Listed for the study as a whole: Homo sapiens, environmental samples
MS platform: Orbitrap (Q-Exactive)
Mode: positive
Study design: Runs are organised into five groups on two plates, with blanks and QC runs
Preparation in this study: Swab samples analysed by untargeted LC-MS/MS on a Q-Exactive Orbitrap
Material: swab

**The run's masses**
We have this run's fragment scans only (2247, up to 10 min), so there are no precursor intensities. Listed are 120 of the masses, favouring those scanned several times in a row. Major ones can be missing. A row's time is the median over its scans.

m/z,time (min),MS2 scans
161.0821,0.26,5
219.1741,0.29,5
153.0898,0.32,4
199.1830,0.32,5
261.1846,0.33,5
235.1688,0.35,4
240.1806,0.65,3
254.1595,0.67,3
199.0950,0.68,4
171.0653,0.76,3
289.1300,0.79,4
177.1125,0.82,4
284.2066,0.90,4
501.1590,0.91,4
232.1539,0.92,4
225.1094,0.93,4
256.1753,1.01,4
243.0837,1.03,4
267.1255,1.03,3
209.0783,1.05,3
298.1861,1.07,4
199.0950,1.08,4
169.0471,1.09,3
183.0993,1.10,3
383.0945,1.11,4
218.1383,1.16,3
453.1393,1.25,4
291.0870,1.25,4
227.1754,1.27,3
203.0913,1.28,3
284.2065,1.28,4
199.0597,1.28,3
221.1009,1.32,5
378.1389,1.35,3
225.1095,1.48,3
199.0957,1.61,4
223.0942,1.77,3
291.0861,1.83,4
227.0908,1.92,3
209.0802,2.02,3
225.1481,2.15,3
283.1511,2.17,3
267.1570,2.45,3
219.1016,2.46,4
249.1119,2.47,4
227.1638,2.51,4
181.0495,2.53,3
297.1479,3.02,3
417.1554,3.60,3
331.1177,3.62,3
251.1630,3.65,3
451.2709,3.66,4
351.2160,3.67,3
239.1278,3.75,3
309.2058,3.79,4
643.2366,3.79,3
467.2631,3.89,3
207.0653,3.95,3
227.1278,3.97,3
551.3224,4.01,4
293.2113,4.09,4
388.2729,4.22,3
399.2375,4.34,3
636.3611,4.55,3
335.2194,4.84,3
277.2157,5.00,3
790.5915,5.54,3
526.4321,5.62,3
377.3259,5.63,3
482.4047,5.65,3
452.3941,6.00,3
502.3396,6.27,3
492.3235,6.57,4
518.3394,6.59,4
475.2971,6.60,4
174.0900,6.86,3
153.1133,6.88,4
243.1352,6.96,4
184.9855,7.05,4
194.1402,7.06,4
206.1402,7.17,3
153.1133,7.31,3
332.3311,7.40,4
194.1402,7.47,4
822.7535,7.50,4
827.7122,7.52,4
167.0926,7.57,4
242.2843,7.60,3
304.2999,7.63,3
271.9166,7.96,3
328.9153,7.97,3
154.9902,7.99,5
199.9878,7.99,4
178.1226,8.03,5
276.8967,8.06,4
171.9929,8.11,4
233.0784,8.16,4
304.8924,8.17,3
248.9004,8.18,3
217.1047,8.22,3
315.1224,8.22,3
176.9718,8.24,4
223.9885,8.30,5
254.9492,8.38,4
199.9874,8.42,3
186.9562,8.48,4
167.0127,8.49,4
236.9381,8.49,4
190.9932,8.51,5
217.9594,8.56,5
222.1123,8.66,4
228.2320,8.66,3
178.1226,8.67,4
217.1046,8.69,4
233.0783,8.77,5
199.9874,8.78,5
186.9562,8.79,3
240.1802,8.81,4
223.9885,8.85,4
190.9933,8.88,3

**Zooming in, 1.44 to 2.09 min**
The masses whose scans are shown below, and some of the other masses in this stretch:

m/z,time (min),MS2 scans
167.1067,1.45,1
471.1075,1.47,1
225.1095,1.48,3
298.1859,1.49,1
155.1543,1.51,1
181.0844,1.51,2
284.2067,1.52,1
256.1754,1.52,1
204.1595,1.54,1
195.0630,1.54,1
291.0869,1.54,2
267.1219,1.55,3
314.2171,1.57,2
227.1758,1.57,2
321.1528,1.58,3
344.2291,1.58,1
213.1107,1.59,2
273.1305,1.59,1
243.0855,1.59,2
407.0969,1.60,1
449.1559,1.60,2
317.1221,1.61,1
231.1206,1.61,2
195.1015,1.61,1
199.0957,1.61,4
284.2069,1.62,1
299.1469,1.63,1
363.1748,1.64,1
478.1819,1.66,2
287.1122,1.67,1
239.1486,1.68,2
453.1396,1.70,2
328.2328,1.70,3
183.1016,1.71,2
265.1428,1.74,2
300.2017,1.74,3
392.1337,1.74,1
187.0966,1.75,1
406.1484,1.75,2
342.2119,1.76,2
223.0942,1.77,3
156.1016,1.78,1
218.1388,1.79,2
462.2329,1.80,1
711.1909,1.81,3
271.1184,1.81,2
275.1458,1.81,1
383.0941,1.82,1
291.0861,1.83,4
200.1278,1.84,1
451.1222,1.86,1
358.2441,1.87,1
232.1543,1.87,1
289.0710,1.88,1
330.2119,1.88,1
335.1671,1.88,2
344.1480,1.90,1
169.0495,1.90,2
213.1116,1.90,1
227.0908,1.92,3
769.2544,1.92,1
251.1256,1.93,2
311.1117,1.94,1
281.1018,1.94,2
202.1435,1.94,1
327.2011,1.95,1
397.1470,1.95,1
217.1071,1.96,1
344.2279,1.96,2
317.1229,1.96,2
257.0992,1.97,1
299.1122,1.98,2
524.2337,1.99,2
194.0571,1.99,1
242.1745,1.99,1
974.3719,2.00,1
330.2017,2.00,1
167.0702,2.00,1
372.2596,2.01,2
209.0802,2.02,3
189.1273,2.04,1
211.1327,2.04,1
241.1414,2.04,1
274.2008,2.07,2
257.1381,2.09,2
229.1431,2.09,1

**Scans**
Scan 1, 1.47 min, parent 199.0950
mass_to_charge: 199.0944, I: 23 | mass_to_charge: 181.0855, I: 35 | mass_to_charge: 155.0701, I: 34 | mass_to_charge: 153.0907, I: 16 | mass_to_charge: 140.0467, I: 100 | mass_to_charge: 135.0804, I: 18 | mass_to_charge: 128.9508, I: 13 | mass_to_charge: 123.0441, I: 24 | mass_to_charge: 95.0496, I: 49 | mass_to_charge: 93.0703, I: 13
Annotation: Best ion formula, uncertain: C8H16NaO4+. Another ion of the same compound would help confirm this.

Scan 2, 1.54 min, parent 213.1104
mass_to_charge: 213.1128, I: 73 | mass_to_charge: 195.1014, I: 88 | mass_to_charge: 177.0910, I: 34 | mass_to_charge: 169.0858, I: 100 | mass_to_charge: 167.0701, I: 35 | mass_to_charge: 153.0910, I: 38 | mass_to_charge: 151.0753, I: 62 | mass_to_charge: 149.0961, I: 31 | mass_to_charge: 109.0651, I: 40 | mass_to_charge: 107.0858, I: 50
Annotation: Neutral losses: H2O to 195.1014, C2H6O to 167.0701. By mass alone: 109.0651 C7H9O+, 107.0858 C8H11+.

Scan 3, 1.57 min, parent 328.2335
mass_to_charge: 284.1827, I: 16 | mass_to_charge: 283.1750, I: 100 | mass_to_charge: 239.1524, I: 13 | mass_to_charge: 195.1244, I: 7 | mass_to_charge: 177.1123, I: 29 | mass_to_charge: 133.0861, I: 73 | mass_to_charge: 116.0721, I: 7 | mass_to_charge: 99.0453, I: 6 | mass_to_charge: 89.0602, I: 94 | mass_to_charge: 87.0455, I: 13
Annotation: Tentatively CCOCCOCCOCCOCCOCCOCCO (C14H30O7, [M+NH4]+). Likely class: Organooxygen compounds.
Peak assignments: 283.1750 C12H27O7+ (loss of C2H7N) | 177.1123 C8H17O4+ | 89.0602 C4H9O2+
Chance of each structure for C14H30O7 [M+NH4]+: CCOCCOCCOCCOCCOCCOCCO, p=60% | something else, p=40%

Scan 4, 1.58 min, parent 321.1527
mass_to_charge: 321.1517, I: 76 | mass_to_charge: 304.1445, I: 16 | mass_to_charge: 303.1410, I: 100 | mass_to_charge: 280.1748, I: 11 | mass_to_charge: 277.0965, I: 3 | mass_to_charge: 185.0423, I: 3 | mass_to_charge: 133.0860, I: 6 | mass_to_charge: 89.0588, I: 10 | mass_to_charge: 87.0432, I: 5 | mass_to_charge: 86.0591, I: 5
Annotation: Not annotated.

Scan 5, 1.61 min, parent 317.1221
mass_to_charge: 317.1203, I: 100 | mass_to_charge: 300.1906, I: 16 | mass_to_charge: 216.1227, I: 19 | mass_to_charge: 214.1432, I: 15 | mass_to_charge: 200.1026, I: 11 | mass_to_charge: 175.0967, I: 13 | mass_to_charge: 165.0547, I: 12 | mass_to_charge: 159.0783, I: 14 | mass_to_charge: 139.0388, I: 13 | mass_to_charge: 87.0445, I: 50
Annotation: By mass alone: 87.0445 C4H7O2+.

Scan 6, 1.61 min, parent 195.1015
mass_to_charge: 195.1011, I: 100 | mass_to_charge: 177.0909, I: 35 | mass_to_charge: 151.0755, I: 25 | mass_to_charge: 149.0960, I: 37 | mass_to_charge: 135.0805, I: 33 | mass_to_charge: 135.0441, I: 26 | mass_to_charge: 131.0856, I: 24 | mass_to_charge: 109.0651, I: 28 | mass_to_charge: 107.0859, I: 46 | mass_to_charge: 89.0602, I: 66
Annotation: The ion is C11H15O3+.
Peak assignments: 195.1011 precursor | 177.0909 C11H13O2+ (loss of H2O) | 151.0755 C9H11O2+ (loss of C2H4O) | 149.0960 C10H13O+ (loss of CH2O2) | 135.0805 C9H11O+ (loss of C2H4O2) | 135.0441 C8H7O2+ (loss of C3H8O) | 131.0856 C10H11+ (loss of CH2O2 + H2O) | 109.0651 C7H9O+ (loss of C4H6O2) | 107.0859 C8H11+ (loss of C3H4O3)

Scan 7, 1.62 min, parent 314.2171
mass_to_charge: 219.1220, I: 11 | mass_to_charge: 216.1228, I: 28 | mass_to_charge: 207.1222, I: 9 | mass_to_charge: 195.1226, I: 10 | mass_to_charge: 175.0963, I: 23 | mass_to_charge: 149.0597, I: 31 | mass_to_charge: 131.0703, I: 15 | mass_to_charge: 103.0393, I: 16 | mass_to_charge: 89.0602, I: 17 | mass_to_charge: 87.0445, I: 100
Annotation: Best ion formula, uncertain: C13H32NO7+. The call may need more than this one scan.
Peak assignments: 219.1220 C10H19O5+ | 216.1228 C10H18NO4+ | 195.1226 C8H19O5+ | 149.0597 C9H9O2+ | 131.0703 C6H11O3+ | 103.0393 C4H7O3+ | 89.0602 C4H9O2+ | 87.0445 C4H7O2+

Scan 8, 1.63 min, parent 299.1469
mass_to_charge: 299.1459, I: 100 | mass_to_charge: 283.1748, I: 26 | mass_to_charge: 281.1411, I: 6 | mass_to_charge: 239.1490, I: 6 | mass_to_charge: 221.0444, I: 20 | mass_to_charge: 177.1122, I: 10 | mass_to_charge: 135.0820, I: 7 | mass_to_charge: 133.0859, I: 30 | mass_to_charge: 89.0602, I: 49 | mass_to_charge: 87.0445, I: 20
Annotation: C13H24NaO6+; most likely C13H24O6 as [M+Na]+. No structure assigned. A better scan would help confirm this.
Peak assignments: 299.1459 precursor | 239.1490 C10H23O6+ (loss of C3HNa) | 177.1122 C8H17O4+ | 89.0602 C4H9O2+ | 87.0445 C4H7O2+

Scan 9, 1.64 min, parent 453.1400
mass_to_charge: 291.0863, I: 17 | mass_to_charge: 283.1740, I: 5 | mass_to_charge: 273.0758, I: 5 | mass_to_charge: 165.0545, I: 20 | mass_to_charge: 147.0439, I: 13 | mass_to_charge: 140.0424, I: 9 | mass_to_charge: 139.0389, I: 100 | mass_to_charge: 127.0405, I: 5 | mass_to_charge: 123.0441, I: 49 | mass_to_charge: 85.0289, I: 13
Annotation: C21H25O11+; most likely C21H24O11 as [M+H]+. No structure assigned. Likely class: Flavonoids.
Peak assignments: 291.0863 C15H15O6+ | 273.0758 C15H13O5+ | 165.0545 C9H9O3+ | 147.0439 C9H7O2+ | 139.0389 C7H7O3+ | 123.0441 C7H7O2+ | 85.0289 C4H5O2+
Chance of each structure for C21H24O11 [M+H]+: Catechin 7-O-glucopyranoside, OCC1OC(Oc2cc(O)c3c(c2)OC(c2ccc(O)c(O)c2)C(O)C3)C(O)C(O)C1O, p=50% | Catechin-5-O-glucoside, OCC1OC(Oc2cc(O)cc3c2CC(O)C(c2ccc(O)c(O)c2)O3)C(O)C(O)C1O, p=17% | Catechin 4'-O-glucopyranoside, OCC1OC(Oc2ccc(C3Oc4cc(O)cc(O)c4CC3O)cc2O)C(O)C(O)C1O, p=7% | Catechin 3'-glucoside, OCC1OC(Oc2cc(C3Oc4cc(O)cc(O)c4CC3O)ccc2O)C(O)C(O)C1O, p=5% | something else, p=21%

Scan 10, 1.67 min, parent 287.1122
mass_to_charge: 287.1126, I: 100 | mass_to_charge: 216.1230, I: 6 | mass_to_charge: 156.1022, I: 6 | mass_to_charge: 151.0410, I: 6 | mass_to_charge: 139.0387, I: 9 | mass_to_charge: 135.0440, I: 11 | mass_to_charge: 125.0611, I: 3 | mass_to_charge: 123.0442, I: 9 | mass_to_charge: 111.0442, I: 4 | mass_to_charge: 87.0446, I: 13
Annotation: By mass alone: 156.1022 C8H14NO2+, 123.0442 C7H7O2+, 111.0442 C6H7O2+, 87.0446 C4H7O2+.

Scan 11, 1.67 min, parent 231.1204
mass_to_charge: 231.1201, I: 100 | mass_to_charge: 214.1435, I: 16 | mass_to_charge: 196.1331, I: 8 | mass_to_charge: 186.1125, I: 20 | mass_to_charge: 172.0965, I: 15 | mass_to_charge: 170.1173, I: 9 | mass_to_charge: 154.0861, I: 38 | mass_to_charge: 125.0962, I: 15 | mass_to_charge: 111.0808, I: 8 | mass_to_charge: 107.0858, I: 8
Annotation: The ion is C9H20NaO5+. Another ion of the same compound would help confirm this.

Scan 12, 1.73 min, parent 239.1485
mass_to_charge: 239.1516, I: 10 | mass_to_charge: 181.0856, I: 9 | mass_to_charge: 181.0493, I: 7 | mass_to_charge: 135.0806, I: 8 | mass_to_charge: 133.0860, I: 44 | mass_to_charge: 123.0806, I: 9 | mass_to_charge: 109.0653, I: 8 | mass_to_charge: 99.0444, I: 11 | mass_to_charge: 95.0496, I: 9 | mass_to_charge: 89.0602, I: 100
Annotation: Tentatively pentaethylene glycol, OCCOCCOCCOCCOCCO (C10H22O6, [M+H]+).
Peak assignments: 239.1516 precursor | 135.0806 C9H11O+ | 123.0806 C8H11O+ | 109.0653 C7H9O+ | 99.0444 C5H7O2+ | 95.0496 C6H7O+ | 89.0602 C4H9O2+
Chance of each structure for C10H22O6 [M+H]+: pentaethylene glycol, OCCOCCOCCOCCOCCO, p=52% | something else, p=48%

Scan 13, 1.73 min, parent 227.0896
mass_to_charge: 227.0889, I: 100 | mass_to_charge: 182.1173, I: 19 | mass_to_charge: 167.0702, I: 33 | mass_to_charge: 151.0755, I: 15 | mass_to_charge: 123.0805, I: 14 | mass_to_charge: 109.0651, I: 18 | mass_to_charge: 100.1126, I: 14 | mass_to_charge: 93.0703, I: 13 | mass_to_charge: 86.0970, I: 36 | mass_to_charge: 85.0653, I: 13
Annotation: By mass alone: 85.0653 C5H9O+.

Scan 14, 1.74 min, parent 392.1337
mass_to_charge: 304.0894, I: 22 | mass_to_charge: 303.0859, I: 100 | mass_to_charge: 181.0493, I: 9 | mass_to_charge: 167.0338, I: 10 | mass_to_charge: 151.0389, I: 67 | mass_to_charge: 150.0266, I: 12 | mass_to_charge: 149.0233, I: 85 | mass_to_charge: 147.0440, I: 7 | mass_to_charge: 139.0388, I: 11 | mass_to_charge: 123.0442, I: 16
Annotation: C19H22NO8+; most likely C19H18O8 as [M+NH4]+. No structure assigned.
Peak assignments: 303.0859 C16H15O6+ (loss of C3H7NO2) | 181.0493 C9H9O4+ | 167.0338 C8H7O4+ | 151.0389 C8H7O3+ | 149.0233 C8H5O3+ | 147.0440 C9H7O2+ | 139.0388 C7H7O3+ | 123.0442 C7H7O2+

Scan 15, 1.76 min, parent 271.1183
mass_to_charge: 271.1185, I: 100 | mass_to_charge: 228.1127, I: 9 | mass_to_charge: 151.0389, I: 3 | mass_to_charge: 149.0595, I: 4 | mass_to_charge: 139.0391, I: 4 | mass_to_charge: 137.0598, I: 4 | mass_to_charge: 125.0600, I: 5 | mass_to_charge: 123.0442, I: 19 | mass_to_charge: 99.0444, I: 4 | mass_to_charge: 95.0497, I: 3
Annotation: Neutral losses: HNCO to 228.1127, C6H10O4 to 125.0600. By mass alone: 139.0391 C7H7O3+, 125.0600 C7H9O2+, 123.0442 C7H7O2+, 99.0444 C5H7O2+, 95.0497 C6H7O+. Tentative formulas, best first: C14H15N4O2+ 0.32.

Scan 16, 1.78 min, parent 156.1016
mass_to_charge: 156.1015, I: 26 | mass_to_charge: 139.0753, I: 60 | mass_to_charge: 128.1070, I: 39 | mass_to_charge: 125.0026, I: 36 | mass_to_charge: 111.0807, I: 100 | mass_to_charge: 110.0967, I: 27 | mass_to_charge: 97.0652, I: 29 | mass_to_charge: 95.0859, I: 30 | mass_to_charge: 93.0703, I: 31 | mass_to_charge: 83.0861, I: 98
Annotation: The ion is C8H14NO2+.
Peak assignments: 156.1015 precursor | 139.0753 C8H11O2+ (loss of NH3) | 128.1070 C7H14NO+ (loss of CO) | 111.0807 C7H11O+ (loss of CH3NO) | 110.0967 C7H12N+ (loss of CH2O2) | 97.0652 C6H9O+ (loss of C2H5NO) | 95.0859 C7H11+ (loss of CH3NO2) | 93.0703 C7H9+ (loss of CH5NO2) | 83.0861 C6H11+ (loss of C2H3NO2)

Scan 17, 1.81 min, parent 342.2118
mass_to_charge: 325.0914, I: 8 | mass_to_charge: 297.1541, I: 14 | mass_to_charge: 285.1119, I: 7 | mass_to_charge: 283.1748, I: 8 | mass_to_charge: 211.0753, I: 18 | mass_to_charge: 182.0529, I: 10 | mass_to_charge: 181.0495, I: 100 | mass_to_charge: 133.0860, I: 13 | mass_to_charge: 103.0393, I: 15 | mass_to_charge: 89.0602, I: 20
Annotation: Best ion formula, uncertain: C14H32NO8+.
Peak assignments: 297.1541 C12H25O8+ (loss of C2H7N) | 283.1748 C12H27O7+ (loss of C2H5NO) | 181.0495 C9H9O4+ | 103.0393 C4H7O3+ | 89.0602 C4H9O2+

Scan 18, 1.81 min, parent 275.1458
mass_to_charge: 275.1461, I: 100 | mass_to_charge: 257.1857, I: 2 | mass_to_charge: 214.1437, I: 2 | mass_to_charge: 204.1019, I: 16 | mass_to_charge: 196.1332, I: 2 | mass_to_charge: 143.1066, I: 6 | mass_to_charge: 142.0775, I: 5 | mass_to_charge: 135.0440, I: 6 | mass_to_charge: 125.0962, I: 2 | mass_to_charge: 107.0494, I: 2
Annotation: The ion is C11H24NaO6+. Another ion of the same compound would help confirm this.

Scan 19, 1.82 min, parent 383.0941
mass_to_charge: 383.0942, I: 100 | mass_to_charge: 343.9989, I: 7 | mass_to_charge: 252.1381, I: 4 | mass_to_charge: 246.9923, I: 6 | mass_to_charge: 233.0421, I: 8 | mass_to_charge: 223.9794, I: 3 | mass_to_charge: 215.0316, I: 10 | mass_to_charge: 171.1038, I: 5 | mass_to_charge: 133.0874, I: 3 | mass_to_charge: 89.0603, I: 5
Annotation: The ion is C15H20NaO10+. Another ion of the same compound would help confirm this.

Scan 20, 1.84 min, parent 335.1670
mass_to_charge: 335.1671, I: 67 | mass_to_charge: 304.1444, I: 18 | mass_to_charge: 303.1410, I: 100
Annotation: Neutral losses: CH4O to 303.1410. Tentative formulas, best first: C19H27O3S+ 0.18.

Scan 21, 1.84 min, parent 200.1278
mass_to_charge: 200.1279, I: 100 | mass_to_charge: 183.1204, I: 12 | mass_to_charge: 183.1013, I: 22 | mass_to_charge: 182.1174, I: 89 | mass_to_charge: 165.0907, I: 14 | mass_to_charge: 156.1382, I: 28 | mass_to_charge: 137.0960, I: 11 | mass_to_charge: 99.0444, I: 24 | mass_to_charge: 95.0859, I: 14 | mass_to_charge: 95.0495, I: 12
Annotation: The ion is C10H18NO3+.
Peak assignments: 200.1279 precursor | 183.1013 C10H15O3+ (loss of NH3) | 182.1174 C10H16NO2+ (loss of H2O) | 165.0907 C10H13O2+ (loss of H2O + NH3) | 156.1382 C9H18NO+ (loss of CO2) | 137.0960 C9H13O+ (loss of CH5NO2) | 99.0444 C5H7O2+ | 95.0859 C7H11+ | 95.0495 C6H7O+

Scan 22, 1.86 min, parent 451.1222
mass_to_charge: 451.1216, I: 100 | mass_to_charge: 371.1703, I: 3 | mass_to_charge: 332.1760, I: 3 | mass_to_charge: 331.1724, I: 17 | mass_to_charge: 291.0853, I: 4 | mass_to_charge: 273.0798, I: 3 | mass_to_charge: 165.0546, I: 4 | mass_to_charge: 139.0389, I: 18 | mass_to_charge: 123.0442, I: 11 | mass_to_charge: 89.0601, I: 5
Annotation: By mass alone: 123.0442 C7H7O2+, 89.0601 C4H9O2+. Often a marker: 89.0601 (polyethylene glycol unit); isomers are possible.

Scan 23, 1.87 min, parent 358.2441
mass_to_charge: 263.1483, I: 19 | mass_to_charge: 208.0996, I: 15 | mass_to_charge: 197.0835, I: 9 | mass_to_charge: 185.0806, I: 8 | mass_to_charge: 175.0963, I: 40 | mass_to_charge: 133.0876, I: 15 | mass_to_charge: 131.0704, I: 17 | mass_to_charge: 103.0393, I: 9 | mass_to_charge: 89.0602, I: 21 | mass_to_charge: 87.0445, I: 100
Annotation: By mass alone: 131.0704 C6H11O3+, 103.0393 C4H7O3+, 89.0602 C4H9O2+, 87.0445 C4H7O2+. Often a marker: 89.0602 (polyethylene glycol unit); isomers are possible.

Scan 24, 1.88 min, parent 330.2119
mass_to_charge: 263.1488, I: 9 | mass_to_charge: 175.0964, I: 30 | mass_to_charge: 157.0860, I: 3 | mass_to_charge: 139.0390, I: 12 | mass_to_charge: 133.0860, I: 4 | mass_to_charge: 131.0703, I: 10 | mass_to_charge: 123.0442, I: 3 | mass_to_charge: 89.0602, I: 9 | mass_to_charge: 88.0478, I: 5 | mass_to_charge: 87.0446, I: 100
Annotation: Best ion formula, uncertain: C13H32NO8+. Another ion of the same compound would help confirm this.
Peak assignments: 263.1488 C12H23O6+ | 175.0964 C8H15O4+ | 139.0390 C7H7O3+ | 131.0703 C6H11O3+ | 89.0602 C4H9O2+ | 87.0446 C4H7O2+

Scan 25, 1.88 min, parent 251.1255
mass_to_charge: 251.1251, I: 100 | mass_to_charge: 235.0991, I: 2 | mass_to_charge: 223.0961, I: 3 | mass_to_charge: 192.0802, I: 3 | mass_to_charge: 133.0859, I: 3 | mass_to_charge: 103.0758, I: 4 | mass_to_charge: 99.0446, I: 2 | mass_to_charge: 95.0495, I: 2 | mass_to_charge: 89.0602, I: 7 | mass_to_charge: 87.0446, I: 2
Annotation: C12H20NaO4+; most likely C12H20O4 as [M+Na]+. No structure assigned. A better scan would help confirm this.
Peak assignments: 251.1251 precursor | 103.0758 C5H11O2+ | 99.0446 C5H7O2+ | 95.0495 C6H7O+ | 89.0602 C4H9O2+ | 87.0446 C4H7O2+

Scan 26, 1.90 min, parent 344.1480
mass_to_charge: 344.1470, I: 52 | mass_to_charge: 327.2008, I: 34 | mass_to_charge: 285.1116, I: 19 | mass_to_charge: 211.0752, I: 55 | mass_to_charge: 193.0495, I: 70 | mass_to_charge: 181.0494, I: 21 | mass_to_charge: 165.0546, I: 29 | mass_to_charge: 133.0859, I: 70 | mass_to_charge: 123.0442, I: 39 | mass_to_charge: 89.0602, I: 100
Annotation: Likely calcium adduct ion: CaC13H26N3O5+.

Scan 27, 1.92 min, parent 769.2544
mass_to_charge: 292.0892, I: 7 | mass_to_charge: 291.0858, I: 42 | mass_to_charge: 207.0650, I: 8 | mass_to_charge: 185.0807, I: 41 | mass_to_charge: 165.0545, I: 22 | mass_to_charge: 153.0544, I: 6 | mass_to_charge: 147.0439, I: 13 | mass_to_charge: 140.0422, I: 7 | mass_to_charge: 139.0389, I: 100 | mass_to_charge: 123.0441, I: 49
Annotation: Best ion formula, uncertain: C35H45O19+.
Peak assignments: 291.0858 C15H15O6+ | 207.0650 C11H11O4+ | 185.0807 C9H13O4+ | 165.0545 C9H9O3+ | 153.0544 C8H9O3+ | 147.0439 C9H7O2+ | 139.0389 C7H7O3+ | 123.0441 C7H7O2+

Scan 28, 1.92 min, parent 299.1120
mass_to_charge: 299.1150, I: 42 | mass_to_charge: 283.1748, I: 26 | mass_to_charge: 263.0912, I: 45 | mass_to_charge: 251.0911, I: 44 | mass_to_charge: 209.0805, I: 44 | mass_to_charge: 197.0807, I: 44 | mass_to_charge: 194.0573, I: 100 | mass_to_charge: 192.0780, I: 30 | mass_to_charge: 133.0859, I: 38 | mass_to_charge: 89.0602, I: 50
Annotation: C14H19O7+; most likely C14H18O7 as [M+H]+. No structure assigned.
Peak assignments: 299.1150 precursor | 263.0912 C14H15O5+ (loss of 2 H2O) | 251.0911 C13H15O5+ (loss of CH4O2) | 209.0805 C11H13O4+ (loss of C3H6O3) | 197.0807 C10H13O4+ | 194.0573 C10H10O4+• | 192.0780 C11H12O3+• | 89.0602 C4H9O2+

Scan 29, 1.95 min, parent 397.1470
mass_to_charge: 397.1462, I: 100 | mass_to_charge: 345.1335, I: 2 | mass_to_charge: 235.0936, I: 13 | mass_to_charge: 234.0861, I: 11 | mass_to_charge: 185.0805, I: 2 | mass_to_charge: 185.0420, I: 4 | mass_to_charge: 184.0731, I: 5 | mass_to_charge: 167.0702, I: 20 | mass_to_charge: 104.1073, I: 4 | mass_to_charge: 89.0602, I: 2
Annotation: C17H26NaO9+; most likely C17H26O9 as [M+Na]+. No structure assigned.
Peak assignments: 397.1462 precursor | 235.0936 C11H16NaO4+ | 234.0861 C11H15NaO4+• | 185.0805 C9H13O4+ | 185.0420 C6H10NaO5+ | 167.0702 C9H11O3+ | 89.0602 C4H9O2+
Chance of each structure for C17H26O9 [M+Na]+: Dihydrosyringin, COc1cc(CCCO)cc(OC)c1OC1OC(CO)C(O)C(O)C1O, p=25% | something else, p=75%

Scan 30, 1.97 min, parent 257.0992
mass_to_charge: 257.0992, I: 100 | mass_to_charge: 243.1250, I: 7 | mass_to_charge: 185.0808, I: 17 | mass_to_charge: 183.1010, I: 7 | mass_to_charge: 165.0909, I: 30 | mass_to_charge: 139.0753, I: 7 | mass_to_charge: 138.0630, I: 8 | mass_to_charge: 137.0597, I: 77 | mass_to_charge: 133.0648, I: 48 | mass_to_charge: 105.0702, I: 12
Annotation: C10H18NaO6+; most likely C10H18O6 as [M+Na]+. No structure assigned. Another ion of the same compound would help confirm this.
Peak assignments: 257.0992 precursor | 185.0808 C9H13O4+ | 183.1010 C10H15O3+ | 165.0909 C10H13O2+ | 139.0753 C8H11O2+ | 137.0597 C8H9O2+ | 133.0648 C9H9O+ | 105.0702 C8H9+

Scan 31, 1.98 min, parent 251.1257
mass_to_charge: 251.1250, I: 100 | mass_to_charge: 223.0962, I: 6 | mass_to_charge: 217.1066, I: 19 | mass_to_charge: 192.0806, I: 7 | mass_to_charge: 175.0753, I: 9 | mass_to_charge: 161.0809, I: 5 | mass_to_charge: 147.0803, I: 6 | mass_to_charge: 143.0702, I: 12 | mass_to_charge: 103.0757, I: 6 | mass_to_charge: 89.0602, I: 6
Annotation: Best ion formula, uncertain: C12H20NaO4+. A better scan would help confirm this.

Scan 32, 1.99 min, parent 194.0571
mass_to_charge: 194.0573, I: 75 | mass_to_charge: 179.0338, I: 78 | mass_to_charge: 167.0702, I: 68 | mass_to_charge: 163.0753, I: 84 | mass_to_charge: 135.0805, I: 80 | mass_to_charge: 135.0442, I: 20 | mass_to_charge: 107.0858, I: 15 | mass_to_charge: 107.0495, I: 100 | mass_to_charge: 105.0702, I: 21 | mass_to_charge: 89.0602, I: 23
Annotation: By mass alone: 89.0602 C4H9O2+. Often a marker: 89.0602 (polyethylene glycol unit); isomers are possible.

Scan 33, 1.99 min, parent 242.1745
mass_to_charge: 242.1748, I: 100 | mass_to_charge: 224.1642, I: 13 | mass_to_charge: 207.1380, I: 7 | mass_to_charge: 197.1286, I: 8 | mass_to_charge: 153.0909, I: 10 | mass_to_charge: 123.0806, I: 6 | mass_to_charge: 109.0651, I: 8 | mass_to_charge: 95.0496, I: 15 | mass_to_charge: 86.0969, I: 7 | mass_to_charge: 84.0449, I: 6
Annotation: Best ion formula, uncertain: C13H24NO3+.
Peak assignments: 242.1748 precursor | 224.1642 C13H22NO2+ (loss of H2O) | 207.1380 C13H19O2+ (loss of H2O + NH3) | 153.0909 C9H13O2+ (loss of C4H11NO) | 123.0806 C8H11O+ | 109.0651 C7H9O+ | 95.0496 C6H7O+ | 86.0969 C5H12N+ | 84.0449 C4H6NO+

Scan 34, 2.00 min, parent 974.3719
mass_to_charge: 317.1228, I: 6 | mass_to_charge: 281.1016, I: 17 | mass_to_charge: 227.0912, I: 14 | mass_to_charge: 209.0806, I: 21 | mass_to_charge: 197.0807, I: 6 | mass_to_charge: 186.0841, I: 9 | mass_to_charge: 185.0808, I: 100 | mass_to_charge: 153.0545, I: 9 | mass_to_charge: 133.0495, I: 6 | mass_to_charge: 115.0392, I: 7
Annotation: Best ion formula, uncertain: C40H64NO26+.
Peak assignments: 317.1228 C14H21O8+ | 281.1016 C14H17O6+ | 227.0912 C11H15O5+ | 209.0806 C11H13O4+ | 197.0807 C10H13O4+ | 185.0808 C9H13O4+ | 153.0545 C8H9O3+ | 133.0495 C5H9O4+ | 115.0392 C5H7O3+

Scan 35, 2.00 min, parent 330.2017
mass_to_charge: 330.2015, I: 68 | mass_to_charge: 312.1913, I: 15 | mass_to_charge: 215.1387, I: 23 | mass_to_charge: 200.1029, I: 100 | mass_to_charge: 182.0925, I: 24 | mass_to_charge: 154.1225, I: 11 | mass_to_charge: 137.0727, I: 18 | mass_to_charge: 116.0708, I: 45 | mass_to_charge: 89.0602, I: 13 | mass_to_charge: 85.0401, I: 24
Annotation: Best ion formula, uncertain: C15H28N3O5+. A better scan would help confirm this.
Peak assignments: 330.2015 precursor | 312.1913 C15H26N3O4+ (loss of H2O) | 215.1387 C10H19N2O3+ | 200.1029 C8H14N3O3+ | 182.0925 C8H12N3O2+ | 154.1225 C9H16NO+ | 116.0708 C5H10NO2+ | 89.0602 C4H9O2+ | 85.0401 C3H5N2O+

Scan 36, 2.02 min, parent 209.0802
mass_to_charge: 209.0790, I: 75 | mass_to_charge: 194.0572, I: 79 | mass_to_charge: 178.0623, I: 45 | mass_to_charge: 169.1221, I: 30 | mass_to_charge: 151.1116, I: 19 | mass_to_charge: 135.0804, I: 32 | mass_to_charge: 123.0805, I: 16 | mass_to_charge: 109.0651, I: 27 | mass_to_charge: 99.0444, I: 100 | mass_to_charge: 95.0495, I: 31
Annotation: Neutral losses: C2H2O3 to 135.0804, C3H2O3 to 123.0805. Tentative formulas, best first: C11H13O4+ 0.89. Assuming C11H13O4+: peaks explained: 135.0804 C9H11O+, 123.0805 C8H11O+, 109.0651 C7H9O+, 99.0444 C5H7O2+, 95.0495 C6H7O+.

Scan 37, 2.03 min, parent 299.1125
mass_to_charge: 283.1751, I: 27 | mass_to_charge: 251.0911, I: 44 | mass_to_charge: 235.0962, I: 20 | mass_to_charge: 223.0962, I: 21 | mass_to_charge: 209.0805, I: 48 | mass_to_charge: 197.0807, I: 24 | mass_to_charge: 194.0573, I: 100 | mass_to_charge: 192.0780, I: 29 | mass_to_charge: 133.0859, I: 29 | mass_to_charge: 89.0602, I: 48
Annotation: C14H19O7+; most likely C14H18O7 as [M+H]+. No structure assigned.
Peak assignments: 251.0911 C13H15O5+ (loss of CH4O2) | 235.0962 C13H15O4+ (loss of CH2O2 + H2O) | 223.0962 C12H15O4+ (loss of C2H4O3) | 209.0805 C11H13O4+ (loss of C3H6O3) | 197.0807 C10H13O4+ | 194.0573 C10H10O4+• | 192.0780 C11H12O3+• | 89.0602 C4H9O2+

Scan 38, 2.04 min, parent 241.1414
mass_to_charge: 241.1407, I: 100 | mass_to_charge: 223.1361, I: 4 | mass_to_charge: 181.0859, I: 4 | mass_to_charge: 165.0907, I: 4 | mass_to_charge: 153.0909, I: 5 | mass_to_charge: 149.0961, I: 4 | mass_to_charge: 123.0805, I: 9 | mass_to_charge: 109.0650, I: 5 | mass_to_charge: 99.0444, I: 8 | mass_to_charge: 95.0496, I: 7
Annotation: No confident match or formula.

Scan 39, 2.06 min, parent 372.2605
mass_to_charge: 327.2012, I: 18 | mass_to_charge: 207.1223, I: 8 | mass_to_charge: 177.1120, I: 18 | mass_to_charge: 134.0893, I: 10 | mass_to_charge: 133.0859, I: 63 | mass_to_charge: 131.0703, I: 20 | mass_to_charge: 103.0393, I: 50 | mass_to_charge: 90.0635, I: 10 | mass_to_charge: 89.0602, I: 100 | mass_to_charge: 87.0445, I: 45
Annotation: C16H38NO8+; most likely C16H34O8 as [M+NH4]+. No structure assigned.
Peak assignments: 327.2012 C14H31O8+ (loss of C2H7N) | 177.1120 C8H17O4+ | 131.0703 C6H11O3+ | 103.0393 C4H7O3+ | 89.0602 C4H9O2+ | 87.0445 C4H7O2+
Chance of each structure for C16H34O8 [M+NH4]+: CCOCCOCCOCCOCCOCCOCCOCCO, p=13% | something else, p=87%

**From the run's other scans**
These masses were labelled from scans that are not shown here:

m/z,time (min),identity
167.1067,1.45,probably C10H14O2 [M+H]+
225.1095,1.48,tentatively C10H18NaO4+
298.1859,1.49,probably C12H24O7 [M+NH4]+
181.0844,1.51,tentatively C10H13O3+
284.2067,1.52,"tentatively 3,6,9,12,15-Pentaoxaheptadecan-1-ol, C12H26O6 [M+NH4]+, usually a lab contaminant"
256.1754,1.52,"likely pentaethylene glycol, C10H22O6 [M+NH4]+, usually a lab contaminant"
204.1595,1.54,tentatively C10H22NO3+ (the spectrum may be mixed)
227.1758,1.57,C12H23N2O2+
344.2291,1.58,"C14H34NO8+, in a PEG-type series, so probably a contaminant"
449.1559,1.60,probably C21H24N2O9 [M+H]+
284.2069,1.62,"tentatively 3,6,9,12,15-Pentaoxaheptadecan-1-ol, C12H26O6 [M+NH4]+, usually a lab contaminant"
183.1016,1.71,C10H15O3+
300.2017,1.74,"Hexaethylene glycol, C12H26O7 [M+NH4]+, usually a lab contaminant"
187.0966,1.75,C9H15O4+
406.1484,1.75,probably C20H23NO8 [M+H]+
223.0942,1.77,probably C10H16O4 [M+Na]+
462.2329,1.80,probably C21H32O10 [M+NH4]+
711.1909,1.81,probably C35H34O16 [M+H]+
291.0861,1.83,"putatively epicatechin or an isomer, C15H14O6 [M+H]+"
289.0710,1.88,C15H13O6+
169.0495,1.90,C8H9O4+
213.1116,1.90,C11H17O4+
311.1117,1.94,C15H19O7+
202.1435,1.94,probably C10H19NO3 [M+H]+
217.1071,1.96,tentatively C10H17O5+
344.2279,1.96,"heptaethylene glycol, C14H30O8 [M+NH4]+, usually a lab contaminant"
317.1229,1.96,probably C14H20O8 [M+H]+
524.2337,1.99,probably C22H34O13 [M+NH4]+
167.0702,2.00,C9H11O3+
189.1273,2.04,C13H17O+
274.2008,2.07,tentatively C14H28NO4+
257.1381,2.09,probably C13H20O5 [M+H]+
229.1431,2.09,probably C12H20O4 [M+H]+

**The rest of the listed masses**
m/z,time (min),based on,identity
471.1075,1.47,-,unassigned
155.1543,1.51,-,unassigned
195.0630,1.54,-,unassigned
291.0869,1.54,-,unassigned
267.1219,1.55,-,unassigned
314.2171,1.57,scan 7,tentatively C13H32NO7+
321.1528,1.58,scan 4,unassigned
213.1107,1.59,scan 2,unassigned
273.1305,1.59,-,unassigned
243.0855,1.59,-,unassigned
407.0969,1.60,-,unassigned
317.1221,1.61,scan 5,unassigned
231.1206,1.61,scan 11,probably C9H20NaO5+
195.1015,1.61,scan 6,C11H15O3+
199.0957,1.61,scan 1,tentatively C8H16NaO4+
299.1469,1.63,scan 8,probably C13H24O6 [M+Na]+
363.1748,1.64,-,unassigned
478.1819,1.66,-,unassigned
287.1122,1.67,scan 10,unassigned
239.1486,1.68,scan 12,"tentatively pentaethylene glycol, C10H22O6 [M+H]+, usually a lab contaminant"
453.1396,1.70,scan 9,probably C21H24O11 [M+H]+
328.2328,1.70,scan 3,"tentatively CCOCCOCCOCCOCCOCCOCCO, C14H30O7 [M+NH4]+, usually a lab contaminant"
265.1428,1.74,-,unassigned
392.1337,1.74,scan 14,probably C19H18O8 [M+NH4]+
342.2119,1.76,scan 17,tentatively C14H32NO8+
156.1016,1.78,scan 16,C8H14NO2+
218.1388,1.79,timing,probably [M+NH4]+ of the molecule that gives 223.0942 (C10H16O4)
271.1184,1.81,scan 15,unassigned
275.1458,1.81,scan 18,probably C11H24NaO6+
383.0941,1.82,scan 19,probably C15H20NaO10+
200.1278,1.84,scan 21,C10H18NO3+
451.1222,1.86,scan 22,unassigned
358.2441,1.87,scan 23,unassigned
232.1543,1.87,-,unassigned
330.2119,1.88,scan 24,tentatively C13H32NO8+
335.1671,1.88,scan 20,unassigned
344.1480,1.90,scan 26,probably a calcium adduct ion
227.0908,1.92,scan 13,unassigned
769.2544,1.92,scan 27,tentatively C35H45O19+
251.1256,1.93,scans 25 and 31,probably C12H20O4 [M+Na]+
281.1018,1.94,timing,probably [M+H-2H2O]+ of the molecule that gives 317.1229 (C14H20O8)
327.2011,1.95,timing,"probably [M+H]+ of the molecule that gives 344.2279 (heptaethylene glycol), usually a lab contaminant"
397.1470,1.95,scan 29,probably C17H26O9 [M+Na]+
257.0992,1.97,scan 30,probably C10H18O6 [M+Na]+
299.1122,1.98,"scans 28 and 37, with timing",probably [M+H-H2O]+ of the molecule that gives 317.1229 (C14H20O8)
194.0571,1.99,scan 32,unassigned
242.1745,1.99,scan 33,tentatively C13H24NO3+
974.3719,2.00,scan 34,tentatively C40H64NO26+
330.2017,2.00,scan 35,tentatively C15H28N3O5+
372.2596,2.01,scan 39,"probably C16H34O8 [M+NH4]+, in a PEG-type series, so probably a contaminant"
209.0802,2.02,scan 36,unassigned
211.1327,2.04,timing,probably [M+H-H2O]+ of the molecule that gives 229.1431 (C12H20O4)
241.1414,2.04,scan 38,unassigned

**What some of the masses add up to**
- At 1.77 min, 2 masses probably come from one molecule, C10H16O4: 223.0942 [M+Na]+ and 218.1388 [M+NH4]+.
- At 1.96 min, 2 masses probably come from one molecule, heptaethylene glycol (C14H30O8), usually a lab contaminant: 344.2279 [M+NH4]+ and 327.2011 [M+H]+.
- At 1.96 min, 3 masses probably come from one molecule, C14H20O8: 317.1229 [M+H]+, 299.1122 [M+H-H2O]+ and 281.1018 [M+H-2H2O]+.
- At 2.09 min, 2 masses probably come from one molecule, C12H20O4: 229.1431 [M+H]+ and 211.1327 [M+H-H2O]+.